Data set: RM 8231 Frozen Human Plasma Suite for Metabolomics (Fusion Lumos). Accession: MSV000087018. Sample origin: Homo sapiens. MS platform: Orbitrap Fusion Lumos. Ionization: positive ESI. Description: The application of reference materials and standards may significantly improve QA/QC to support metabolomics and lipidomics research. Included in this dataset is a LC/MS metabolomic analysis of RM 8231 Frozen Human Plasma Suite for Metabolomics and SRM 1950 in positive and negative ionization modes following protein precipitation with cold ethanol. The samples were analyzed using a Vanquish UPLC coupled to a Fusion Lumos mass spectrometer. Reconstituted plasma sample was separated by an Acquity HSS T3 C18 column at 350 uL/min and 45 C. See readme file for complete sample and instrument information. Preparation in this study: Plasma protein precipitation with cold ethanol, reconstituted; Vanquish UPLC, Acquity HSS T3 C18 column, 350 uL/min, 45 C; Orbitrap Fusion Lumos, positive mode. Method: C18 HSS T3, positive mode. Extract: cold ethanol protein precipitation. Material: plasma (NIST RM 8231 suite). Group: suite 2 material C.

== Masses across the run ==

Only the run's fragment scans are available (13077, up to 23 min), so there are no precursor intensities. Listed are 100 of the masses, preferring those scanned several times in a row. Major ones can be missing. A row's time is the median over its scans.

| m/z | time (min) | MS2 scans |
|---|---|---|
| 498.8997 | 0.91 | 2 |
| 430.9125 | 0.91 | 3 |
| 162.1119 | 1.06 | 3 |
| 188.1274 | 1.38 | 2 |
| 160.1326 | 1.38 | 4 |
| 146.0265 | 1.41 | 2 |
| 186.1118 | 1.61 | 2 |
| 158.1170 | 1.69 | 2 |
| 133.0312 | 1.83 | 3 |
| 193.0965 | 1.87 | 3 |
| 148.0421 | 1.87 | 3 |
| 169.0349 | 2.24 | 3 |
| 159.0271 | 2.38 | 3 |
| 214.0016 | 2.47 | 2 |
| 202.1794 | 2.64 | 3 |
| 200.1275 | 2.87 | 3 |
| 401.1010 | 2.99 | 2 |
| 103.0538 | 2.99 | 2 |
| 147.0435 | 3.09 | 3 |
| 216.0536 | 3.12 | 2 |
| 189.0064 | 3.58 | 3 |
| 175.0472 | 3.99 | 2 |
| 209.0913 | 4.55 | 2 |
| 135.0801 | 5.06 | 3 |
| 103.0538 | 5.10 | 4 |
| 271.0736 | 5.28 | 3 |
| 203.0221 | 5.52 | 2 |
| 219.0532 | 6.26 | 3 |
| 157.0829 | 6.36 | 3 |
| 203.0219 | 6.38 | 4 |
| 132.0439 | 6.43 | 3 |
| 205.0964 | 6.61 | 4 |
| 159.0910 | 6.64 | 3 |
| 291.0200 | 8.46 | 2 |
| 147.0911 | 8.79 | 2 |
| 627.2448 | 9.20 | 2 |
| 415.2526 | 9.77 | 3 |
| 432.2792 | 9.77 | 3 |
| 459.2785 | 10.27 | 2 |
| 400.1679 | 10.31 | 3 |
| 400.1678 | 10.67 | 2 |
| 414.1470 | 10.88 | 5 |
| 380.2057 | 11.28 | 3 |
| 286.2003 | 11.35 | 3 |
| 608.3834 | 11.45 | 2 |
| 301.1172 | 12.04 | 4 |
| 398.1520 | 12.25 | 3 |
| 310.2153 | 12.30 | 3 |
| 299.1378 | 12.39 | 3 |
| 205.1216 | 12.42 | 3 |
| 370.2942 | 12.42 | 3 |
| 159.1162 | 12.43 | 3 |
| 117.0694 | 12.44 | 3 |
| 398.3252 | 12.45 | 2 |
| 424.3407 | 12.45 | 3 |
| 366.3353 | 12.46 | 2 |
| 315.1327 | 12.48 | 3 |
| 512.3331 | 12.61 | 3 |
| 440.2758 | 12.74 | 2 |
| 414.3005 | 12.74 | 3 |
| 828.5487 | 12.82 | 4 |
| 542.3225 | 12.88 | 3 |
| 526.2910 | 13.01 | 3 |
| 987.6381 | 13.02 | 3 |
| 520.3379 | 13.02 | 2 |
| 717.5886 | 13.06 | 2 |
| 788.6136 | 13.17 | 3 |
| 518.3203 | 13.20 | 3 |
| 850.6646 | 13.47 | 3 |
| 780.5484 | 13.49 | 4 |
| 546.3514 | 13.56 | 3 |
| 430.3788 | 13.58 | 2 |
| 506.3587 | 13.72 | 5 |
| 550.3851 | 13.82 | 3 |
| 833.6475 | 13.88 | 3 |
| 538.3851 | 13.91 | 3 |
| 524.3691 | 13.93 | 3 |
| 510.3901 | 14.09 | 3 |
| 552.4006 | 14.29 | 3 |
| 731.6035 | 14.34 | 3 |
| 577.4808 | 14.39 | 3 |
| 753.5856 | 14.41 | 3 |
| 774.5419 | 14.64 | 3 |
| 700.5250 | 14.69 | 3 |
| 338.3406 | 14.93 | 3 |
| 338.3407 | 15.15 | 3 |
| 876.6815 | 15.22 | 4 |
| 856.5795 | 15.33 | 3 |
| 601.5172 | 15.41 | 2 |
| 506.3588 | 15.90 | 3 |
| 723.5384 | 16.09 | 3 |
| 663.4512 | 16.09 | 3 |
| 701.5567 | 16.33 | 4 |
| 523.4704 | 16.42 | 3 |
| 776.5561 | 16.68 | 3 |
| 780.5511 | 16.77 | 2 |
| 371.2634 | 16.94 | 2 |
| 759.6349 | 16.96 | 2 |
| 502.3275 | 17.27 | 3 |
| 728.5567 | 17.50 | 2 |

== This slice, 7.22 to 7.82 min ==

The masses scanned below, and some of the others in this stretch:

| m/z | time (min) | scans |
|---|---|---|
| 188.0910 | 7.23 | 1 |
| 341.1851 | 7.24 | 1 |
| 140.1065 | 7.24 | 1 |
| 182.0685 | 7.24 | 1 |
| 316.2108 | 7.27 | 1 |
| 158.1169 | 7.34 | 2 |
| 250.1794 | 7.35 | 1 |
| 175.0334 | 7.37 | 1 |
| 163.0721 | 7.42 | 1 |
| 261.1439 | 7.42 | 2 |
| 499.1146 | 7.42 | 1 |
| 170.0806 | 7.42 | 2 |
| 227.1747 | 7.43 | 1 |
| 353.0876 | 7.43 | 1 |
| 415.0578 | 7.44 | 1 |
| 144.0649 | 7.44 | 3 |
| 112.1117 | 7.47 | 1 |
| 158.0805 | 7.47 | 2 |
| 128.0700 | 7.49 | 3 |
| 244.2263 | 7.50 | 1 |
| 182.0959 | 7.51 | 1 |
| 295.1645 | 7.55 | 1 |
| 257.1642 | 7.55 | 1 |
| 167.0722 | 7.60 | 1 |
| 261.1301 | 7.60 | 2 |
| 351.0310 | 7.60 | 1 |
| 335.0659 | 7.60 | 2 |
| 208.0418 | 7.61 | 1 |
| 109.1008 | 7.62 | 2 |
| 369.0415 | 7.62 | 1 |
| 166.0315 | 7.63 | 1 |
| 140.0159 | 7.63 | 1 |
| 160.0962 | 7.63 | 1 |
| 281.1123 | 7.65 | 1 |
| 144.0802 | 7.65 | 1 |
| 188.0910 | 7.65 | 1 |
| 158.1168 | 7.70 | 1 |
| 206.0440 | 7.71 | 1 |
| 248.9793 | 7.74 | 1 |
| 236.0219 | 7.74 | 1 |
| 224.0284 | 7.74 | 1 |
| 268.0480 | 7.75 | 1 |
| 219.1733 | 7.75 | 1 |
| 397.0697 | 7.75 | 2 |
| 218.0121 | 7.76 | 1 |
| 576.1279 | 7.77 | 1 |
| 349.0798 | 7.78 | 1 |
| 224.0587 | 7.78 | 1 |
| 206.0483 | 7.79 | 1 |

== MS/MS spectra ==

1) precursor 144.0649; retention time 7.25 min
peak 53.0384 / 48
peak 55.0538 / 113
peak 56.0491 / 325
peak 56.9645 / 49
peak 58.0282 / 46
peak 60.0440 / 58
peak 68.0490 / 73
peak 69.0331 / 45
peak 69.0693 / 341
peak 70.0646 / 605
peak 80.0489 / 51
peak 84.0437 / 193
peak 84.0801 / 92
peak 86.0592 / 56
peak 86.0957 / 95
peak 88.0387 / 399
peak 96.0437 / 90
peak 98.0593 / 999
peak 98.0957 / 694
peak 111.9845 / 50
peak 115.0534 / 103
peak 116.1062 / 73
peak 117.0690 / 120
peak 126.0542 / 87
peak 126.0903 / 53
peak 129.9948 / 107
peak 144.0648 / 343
Ion formula C6H10NO3+; adduct and structure open. Confidence 0.95.
Peak formulas, by exact mass: 144.0648 precursor | 126.0542 C6H8NO2+ (H2O lost) | 98.0593 C5H8NO+ (CH2O2 lost) | 96.0437 C5H6NO+ (CH4O2 lost) | 88.0387 C3H6NO2+ (C3H4O lost) | 86.0592 C4H8NO+ (C2H2O2 lost) | 84.0437 C4H6NO+ (C2H4O2 lost) | 80.0489 C5H6N+ (CH2O2 + H2O lost) | 70.0646 C4H8N+ (C2H2O3 lost) | 69.0693 C5H9+ (CHNO3 lost) | 69.0331 C4H5O+ (C2H5NO2 lost) | 68.0490 C4H6N+ (C2H4O3 lost) | 60.0440 C2H6NO+ (C4H4O2 lost) | 58.0282 C2H4NO+ (C4H6O2 lost) | 56.0491 C3H6N+ (C3H4O3 lost) | 55.0538 C4H7+ (C2H3NO3 lost) | 53.0384 C4H5+ (C2H5NO3 lost)

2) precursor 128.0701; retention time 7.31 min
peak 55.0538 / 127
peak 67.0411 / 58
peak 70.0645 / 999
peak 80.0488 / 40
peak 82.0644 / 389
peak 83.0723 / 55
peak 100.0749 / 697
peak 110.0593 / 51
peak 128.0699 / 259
Ion formula C6H10NO2+; adduct and structure open. Confidence 0.99.
Peak formulas, by exact mass: 128.0699 precursor | 110.0593 C6H8NO+ (H2O lost) | 100.0749 C5H10NO+ (CO lost) | 82.0644 C5H8N+ (CH2O2 lost) | 80.0488 C5H6N+ (CH4O2 lost) | 70.0645 C4H8N+ (C2H2O2 lost) | 55.0538 C4H7+ (C2H3NO2 lost)

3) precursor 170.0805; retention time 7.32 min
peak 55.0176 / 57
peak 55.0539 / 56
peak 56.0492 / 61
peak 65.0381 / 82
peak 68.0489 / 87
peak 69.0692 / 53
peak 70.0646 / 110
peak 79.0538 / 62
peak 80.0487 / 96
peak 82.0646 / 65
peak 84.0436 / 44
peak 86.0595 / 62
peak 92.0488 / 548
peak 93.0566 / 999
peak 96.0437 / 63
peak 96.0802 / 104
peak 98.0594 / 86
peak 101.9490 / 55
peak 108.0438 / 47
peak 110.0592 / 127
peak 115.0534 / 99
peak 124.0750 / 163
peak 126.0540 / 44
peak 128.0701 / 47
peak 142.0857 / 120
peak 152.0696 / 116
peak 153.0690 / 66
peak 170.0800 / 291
Ion C8H12NO3+, likely [M+H]+ of C8H11NO3; structure open. Confidence 0.71.
Peak formulas, by exact mass: 170.0800 precursor | 152.0696 C8H10NO2+ (H2O lost) | 142.0857 C7H12NO2+ (CO lost) | 128.0701 C6H10NO2+ (C2H2O lost) | 126.0540 C6H8NO2+ (C2H4O lost) | 124.0750 C7H10NO+ (CH2O2 lost) | 110.0592 C6H8NO+ (C2H4O2 lost) | 108.0438 C6H6NO+ (C2H6O2 lost) | 98.0594 C5H8NO+ (C3H4O2 lost) | 96.0802 C6H10N+ (C2H2O3 lost) | 96.0437 C5H6NO+ (C3H6O2 lost) | 93.0566 C6H7N+• | 92.0488 C6H6N+ (C2H6O3 lost) | 86.0595 C4H8NO+ (C4H4O2 lost) | 84.0436 C4H6NO+ (C4H6O2 lost) | 82.0646 C5H8N+ (C3H4O3 lost) | 80.0487 C5H6N+ (C3H6O3 lost) | 79.0538 C6H7+ (C2H5NO3 lost) | 70.0646 C4H8N+ (C4H4O3 lost) | 69.0692 C5H9+ (C3H3NO3 lost) | 68.0489 C4H6N+ (C4H6O3 lost) | 65.0381 C5H5+ (C3H7NO3 lost) | 56.0492 C3H6N+ (C5H6O3 lost) | 55.0539 C4H7+ (C4H5NO3 lost) | 55.0176 C3H3O+ (C5H9NO2 lost)
Structure candidates for C8H11NO3 [M+H]+, most likely first: pyridoxine, Cc1ncc(CO)c(CO)c1O: 0.12 | 2-hydroxy-1-[1-(2-hydroxyethyl)pyrrol-2-yl]ethanone, O=C(CO)c1cccn1CCO: 0.06 | 7-(hydroxymethyl)-2,3-dihydro-1H-pyrrolizine-1,2-diol, OCc1ccn2c1C(O)C(O)C2: 0.04 | something else: 0.78

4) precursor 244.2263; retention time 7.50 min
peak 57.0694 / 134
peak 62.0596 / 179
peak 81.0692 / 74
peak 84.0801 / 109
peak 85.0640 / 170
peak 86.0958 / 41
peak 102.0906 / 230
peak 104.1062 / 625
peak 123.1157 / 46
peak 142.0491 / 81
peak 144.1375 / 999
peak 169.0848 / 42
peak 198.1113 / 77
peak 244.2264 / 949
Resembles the [M+H]+ spectrum of 4-Hydroxy-1-(2-hydroxyethyl)-2,2,6,6-tetramethylpiperidine (CC1(C)CC(O)CC(C)(C)N1CCO, m/z 202.1802); the precursor differs by +C3H6. Likely C14H29NO2, observed as [M+H]+. The formula is firmer than the structure.
Peak formulas, by exact mass: 244.2264 precursor | 144.1375 C8H18NO+ (C6H12O lost) | 123.1157 C9H15+ | 104.1062 C5H14NO+ (C9H16O lost) | 102.0906 C5H12NO+ (C9H18O lost) | 86.0958 C5H12N+ (C9H18O2 lost) | 85.0640 C5H9O+ (C9H21NO lost) | 84.0801 C5H10N+ (C9H20O2 lost) | 81.0692 C6H9+ | 62.0596 C2H8NO+ (C12H22O lost) | 57.0694 C4H9+ (C10H21NO2 lost)

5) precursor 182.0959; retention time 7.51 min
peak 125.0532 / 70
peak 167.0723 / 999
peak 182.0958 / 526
Ion C13H12N+, likely [M+H]+ of C13H11N; structure open. Confidence 0.82. Likely class: Indoles and derivatives.
Peak formulas, by exact mass: 182.0958 precursor | 167.0723 C12H9N+•
Structure candidates for C13H11N [M+H]+, most likely first: 9-methylcarbazole, Cn1c2ccccc2c2ccccc21: 0.06 | 3-Methylcarbazole, Cc1ccc2[nH]c3ccccc3c2c1: 0.04 | something else: 0.90

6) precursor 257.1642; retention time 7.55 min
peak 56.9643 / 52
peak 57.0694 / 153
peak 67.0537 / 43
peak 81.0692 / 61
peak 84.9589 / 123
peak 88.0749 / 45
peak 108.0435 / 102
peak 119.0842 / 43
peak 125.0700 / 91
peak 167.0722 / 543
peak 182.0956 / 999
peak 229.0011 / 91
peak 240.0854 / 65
Ion C16H21N2O+, likely [M+H]+ of C16H20N2O; structure open. Confidence 0.85.
Peak formulas, by exact mass: 182.0956 C13H12N+ (C3H9NO lost) | 167.0722 C12H9N+• | 125.0700 C6H9N2O+ (C10H12 lost) | 119.0842 C9H11+ (C7H10N2O lost) | 108.0435 C6H6NO+ (C10H15N lost) | 88.0749 C4H10NO+ (C12H11N lost) | 81.0692 C6H9+ (C10H12N2O lost) | 67.0537 C5H7+ (C11H14N2O lost) | 57.0694 C4H9+
Structure candidates for C16H20N2O [M+H]+, most likely first: N-methyl-2-(1-phenyl-1-pyridin-2-ylethoxy)ethanamine, CNCCOC(C)(c1ccccc1)c1ccccn1: 0.12 | CNCCOC(C)(c1ccccc1)c1ccncc1 (in silico): 0.03 | CC(OCCCN)(c1ccccc1)c1ccccn1 (in silico): 0.03 | something else: 0.82

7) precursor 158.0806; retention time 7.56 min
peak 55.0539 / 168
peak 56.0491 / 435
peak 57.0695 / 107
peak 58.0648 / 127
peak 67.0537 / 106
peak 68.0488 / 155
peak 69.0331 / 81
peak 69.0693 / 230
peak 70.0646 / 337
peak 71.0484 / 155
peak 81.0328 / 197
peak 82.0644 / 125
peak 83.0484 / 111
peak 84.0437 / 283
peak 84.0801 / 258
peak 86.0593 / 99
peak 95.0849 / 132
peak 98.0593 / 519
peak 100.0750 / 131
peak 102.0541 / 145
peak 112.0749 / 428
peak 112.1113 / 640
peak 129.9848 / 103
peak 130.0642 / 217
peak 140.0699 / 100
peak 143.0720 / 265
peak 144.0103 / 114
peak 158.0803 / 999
Ion C7H12NO3+, likely [M+H]+ of C7H11NO3; structure open. Confidence 0.74.
Peak formulas, by exact mass: 158.0803 precursor | 140.0699 C7H10NO2+ (H2O lost) | 112.0749 C6H10NO+ (CH2O2 lost) | 102.0541 C4H8NO2+ (C3H4O lost) | 100.0750 C5H10NO+ (C2H2O2 lost) | 98.0593 C5H8NO+ (C2H4O2 lost) | 86.0593 C4H8NO+ (C3H4O2 lost) | 84.0801 C5H10N+ (C2H2O3 lost) | 84.0437 C4H6NO+ (C3H6O2 lost) | 83.0484 C5H7O+ (C2H5NO2 lost) | 82.0644 C5H8N+ (C2H4O3 lost) | 81.0328 C5H5O+ (C2H7NO2 lost) | 71.0484 C4H7O+ (C3H5NO2 lost) | 70.0646 C4H8N+ (C3H4O3 lost) | 69.0693 C5H9+ (C2H3NO3 lost) | 69.0331 C4H5O+ (C3H7NO2 lost) | 68.0488 C4H6N+ (C3H6O3 lost) | 67.0537 C5H7+ (C2H5NO3 lost) | 58.0648 C3H8N+ (C4H4O3 lost) | 57.0695 C4H9+ (C3H3NO3 lost) | 56.0491 C3H6N+ (C4H6O3 lost) | 55.0539 C4H7+ (C3H5NO3 lost)

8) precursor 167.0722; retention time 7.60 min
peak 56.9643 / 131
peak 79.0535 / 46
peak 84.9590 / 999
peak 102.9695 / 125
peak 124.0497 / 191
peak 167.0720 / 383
Probably not a sample metabolite as such: calcium adduct ion, CaC6H13N3+. Confidence 0.52.

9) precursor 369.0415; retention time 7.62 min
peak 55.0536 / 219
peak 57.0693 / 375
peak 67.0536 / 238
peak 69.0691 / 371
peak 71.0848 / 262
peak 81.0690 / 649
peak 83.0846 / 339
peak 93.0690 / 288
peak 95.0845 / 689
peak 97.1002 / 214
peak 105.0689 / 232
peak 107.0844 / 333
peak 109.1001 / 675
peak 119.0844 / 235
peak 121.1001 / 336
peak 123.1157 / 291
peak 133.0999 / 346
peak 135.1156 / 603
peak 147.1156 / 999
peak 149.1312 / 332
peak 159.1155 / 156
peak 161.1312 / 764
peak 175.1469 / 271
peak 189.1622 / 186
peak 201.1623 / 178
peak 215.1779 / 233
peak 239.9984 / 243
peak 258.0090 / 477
Mass differences fit C5H7NO3 to 239.9984. Small ions: 161.1312 C12H17+, 159.1155 C12H15+, 149.1312 C11H17+, 147.1156 C11H15+, 135.1156 C10H15+, 133.0999 C10H13+, 123.1157 C9H15+, 121.1001 C9H13+, 119.0844 C9H11+, 109.1001 C8H13+, 107.0844 C8H11+, 105.0689 C8H9+, 97.1002 C7H13+, 95.0845 C7H11+, 93.0690 C7H9+, 83.0846 C6H11+, 81.0690 C6H9+, 71.0848 C5H11+, 69.0691 C5H9+, 67.0536 C5H7+, 57.0693 C4H9+, 55.0536 C4H7+. No formula scored well. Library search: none.

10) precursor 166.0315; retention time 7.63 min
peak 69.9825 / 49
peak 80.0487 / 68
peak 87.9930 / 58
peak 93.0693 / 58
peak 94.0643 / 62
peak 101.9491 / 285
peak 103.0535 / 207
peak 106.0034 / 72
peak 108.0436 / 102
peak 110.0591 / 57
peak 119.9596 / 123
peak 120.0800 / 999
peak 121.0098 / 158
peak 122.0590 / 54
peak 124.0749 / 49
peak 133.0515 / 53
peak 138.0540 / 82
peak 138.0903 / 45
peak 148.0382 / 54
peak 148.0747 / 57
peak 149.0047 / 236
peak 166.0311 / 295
Ion formula C8H8NOS+; adduct and structure open. May be an in-source fragment. Some main peaks are unassigned, so the spectrum may be mixed.

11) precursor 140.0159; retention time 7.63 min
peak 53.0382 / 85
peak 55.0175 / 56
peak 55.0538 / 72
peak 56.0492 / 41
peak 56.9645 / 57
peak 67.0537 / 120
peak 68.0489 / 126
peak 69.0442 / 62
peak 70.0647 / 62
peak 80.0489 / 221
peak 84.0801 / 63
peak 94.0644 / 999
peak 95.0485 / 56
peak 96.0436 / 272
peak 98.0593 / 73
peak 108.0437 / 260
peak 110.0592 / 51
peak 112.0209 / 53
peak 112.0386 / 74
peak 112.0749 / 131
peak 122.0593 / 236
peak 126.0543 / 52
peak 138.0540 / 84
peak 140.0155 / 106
Ion formula C6H6NOS+; adduct and structure open. This scan alone may not settle the call. Some main peaks are unassigned, so the spectrum may be mixed.

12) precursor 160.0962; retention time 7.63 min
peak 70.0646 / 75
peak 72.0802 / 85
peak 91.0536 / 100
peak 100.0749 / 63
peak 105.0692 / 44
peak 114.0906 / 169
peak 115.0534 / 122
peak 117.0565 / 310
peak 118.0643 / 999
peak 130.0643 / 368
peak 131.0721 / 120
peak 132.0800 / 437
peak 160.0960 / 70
Ion formula probably C7H14NO3+. May be an in-source fragment. Some main peaks are unassigned, so the spectrum may be mixed.

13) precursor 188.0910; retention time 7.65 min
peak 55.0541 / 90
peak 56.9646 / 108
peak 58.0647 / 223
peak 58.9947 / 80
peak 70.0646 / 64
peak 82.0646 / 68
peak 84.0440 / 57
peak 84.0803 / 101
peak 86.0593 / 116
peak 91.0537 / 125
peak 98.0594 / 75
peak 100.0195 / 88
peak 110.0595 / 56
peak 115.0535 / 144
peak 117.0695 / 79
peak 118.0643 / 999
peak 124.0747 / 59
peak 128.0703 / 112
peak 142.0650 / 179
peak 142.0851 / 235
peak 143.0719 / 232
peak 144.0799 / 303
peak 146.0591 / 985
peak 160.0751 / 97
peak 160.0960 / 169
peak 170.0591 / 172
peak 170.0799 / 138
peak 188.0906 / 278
Ion formula probably C8H14NO4+.

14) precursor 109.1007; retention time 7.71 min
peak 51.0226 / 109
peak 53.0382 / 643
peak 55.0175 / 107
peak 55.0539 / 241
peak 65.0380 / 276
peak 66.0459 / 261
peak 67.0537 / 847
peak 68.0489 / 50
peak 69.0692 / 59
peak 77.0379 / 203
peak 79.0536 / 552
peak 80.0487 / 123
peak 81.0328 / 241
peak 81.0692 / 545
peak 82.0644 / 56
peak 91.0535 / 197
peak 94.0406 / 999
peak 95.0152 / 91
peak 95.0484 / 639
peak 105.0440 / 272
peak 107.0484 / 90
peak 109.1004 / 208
Ion formula C8H13+; adduct and structure open. Confidence 0.99.
Peak formulas, by exact mass: 109.1004 precursor | 81.0692 C6H9+ (C2H4 lost) | 79.0536 C6H7+ (C2H6 lost) | 69.0692 C5H9+ (C3H4 lost) | 67.0537 C5H7+ (C3H6 lost) | 65.0380 C5H5+ (C3H8 lost) | 55.0539 C4H7+ (C4H6 lost) | 53.0382 C4H5+ (C4H8 lost) | 51.0226 C4H3+ (C4H10 lost)

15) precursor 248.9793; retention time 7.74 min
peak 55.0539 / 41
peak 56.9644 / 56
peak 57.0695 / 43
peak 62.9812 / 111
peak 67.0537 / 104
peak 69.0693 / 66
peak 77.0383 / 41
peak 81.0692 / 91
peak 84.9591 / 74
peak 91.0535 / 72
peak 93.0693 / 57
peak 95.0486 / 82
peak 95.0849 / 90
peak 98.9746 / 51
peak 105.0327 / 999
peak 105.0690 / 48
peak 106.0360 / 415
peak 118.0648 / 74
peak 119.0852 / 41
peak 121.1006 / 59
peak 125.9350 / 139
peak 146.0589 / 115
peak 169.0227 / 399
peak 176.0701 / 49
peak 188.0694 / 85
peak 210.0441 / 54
Mass differences fit SO3 to 169.0227. Small ions: 169.0227 C6H5N2O4+. No formula scored well. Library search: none.

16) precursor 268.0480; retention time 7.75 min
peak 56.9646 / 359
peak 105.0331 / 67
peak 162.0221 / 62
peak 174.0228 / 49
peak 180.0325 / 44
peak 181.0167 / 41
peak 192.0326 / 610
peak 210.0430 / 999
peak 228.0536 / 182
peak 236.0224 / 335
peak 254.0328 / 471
Probably not a sample metabolite as such: calcium adduct ion, CaC10H14NO5+. Confidence 0.79.

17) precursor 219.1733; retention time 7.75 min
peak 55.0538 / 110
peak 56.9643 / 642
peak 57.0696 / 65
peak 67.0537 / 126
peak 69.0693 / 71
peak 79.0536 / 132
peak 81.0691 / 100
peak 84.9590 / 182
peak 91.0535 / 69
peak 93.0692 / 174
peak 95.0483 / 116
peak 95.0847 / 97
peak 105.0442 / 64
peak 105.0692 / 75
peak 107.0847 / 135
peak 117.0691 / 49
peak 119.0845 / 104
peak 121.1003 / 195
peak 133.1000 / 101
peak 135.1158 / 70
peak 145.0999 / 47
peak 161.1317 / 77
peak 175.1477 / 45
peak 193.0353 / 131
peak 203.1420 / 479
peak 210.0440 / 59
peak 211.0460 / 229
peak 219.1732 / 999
Ion formula C15H23O+; adduct and structure open. Confidence 1.00.
Peak formulas, by exact mass: 219.1732 precursor | 203.1420 C14H19O+ (CH4 lost) | 175.1477 C13H19+ (C2H4O lost) | 161.1317 C12H17+ (C3H6O lost) | 145.0999 C11H13+ (C4H10O lost) | 135.1158 C10H15+ (C5H8O lost) | 133.1000 C10H13+ (C5H10O lost) | 121.1003 C9H13+ (C6H10O lost) | 119.0845 C9H11+ (C6H12O lost) | 117.0691 C9H9+ (C6H14O lost) | 107.0847 C8H11+ (C7H12O lost) | 105.0692 C8H9+ (C7H14O lost) | 95.0847 C7H11+ (C8H12O lost) | 95.0483 C6H7O+ (C9H16 lost) | 93.0692 C7H9+ (C8H14O lost) | 91.0535 C7H7+ (C8H16O lost) | 81.0691 C6H9+ (C9H14O lost) | 79.0536 C6H7+ (C9H16O lost) | 69.0693 C5H9+ (C10H14O lost) | 67.0537 C5H7+ (C10H16O lost) | 57.0696 C4H9+ (C11H14O lost) | 55.0538 C4H7+ (C11H16O lost)
Structure candidates for C15H24O2 [M+H-H2O]+, most likely first: 3,5-Di-tert-butyl-4-hydroxybenzyl alcohol, CC(C)(C)c1cc(CO)cc(C(C)(C)C)c1O: 0.28 | something else: 0.72

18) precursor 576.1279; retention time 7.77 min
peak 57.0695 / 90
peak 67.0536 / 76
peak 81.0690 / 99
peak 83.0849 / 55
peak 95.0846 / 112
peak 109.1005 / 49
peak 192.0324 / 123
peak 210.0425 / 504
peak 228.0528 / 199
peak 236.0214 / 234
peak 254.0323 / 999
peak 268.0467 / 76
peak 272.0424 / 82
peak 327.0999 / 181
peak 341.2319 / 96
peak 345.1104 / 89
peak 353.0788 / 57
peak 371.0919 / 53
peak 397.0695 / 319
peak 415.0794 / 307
Small ions: 95.0846 C7H11+, 83.0849 C6H11+, 81.0690 C6H9+, 67.0536 C5H7+, 57.0695 C4H9+. No formula scored well. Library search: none.

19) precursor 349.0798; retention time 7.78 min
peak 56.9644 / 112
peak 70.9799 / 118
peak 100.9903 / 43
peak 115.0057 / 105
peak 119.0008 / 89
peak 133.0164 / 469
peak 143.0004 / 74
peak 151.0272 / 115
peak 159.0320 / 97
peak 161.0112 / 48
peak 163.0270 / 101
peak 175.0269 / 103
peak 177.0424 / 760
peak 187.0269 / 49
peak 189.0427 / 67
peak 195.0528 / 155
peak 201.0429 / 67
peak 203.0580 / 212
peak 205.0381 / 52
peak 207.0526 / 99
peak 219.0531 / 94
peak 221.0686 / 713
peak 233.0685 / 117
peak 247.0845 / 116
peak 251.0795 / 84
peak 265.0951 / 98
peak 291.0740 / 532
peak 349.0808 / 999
Probably not a sample metabolite as such: calcium adduct ion, CaC12H21O9+. Confidence 0.79.

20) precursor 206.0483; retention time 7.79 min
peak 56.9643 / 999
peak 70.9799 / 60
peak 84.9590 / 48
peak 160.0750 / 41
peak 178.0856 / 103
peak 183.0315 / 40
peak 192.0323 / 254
Probably not a sample metabolite as such: calcium adduct ion, CaC9H12NO2+. Confidence 0.79.

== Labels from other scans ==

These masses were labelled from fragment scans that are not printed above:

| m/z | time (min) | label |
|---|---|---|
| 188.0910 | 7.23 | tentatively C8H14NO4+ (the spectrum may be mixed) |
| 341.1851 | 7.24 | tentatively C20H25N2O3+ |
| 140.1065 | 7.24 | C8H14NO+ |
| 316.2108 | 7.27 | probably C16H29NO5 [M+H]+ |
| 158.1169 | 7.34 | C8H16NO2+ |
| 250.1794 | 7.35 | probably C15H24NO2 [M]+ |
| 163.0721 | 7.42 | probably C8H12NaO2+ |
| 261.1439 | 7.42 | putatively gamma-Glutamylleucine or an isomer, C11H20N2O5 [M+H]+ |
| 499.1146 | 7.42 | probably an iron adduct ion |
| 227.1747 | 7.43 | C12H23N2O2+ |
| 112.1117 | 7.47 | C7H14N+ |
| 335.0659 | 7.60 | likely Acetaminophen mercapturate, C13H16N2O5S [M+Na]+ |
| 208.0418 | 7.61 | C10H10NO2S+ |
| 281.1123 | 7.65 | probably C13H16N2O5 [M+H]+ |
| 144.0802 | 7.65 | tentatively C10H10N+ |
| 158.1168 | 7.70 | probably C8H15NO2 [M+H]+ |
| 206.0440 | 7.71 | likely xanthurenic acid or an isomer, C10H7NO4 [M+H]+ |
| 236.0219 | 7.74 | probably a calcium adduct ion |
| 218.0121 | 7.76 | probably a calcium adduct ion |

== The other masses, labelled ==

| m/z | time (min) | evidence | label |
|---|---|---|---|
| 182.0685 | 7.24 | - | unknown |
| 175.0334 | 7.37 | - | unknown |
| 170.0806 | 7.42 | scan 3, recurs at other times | probably C8H11NO3 [M+H]+ (perhaps background, or a peak's tail) |
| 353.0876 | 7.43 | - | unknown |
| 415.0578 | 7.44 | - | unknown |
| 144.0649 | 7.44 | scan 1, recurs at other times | C6H10NO3+ (perhaps background, or a peak's tail) |
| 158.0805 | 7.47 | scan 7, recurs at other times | probably C7H11NO3 [M+H]+ (perhaps background, or a peak's tail) |
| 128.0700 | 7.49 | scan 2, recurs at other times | C6H10NO2+ (perhaps background, or a peak's tail) |
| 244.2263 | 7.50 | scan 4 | probably C14H29NO2 [M+H]+ |
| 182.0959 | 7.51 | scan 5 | probably C13H11N [M+H]+ |
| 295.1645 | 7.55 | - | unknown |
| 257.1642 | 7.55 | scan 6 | probably C16H20N2O [M+H]+ |
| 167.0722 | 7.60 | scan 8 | probably a calcium adduct ion |
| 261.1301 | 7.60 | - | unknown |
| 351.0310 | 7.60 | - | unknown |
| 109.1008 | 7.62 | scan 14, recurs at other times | C8H13+ (perhaps background, or a peak's tail) |
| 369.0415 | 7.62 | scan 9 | unknown |
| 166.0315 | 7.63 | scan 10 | probably C8H8NOS+ (the spectrum may be mixed) |
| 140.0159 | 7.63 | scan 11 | probably C6H6NOS+ (the spectrum may be mixed) |
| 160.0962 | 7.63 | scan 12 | tentatively C7H14NO3+ (the spectrum may be mixed) |
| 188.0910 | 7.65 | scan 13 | tentatively C8H14NO4+ |
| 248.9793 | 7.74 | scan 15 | unknown |
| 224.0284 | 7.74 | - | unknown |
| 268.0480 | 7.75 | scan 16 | probably a calcium adduct ion |
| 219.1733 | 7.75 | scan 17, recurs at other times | C15H23O+ (perhaps background, or a peak's tail) |
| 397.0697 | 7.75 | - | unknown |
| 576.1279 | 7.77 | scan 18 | unknown |
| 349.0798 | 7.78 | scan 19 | probably a calcium adduct ion |
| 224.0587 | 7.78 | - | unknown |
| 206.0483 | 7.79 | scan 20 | probably a calcium adduct ion |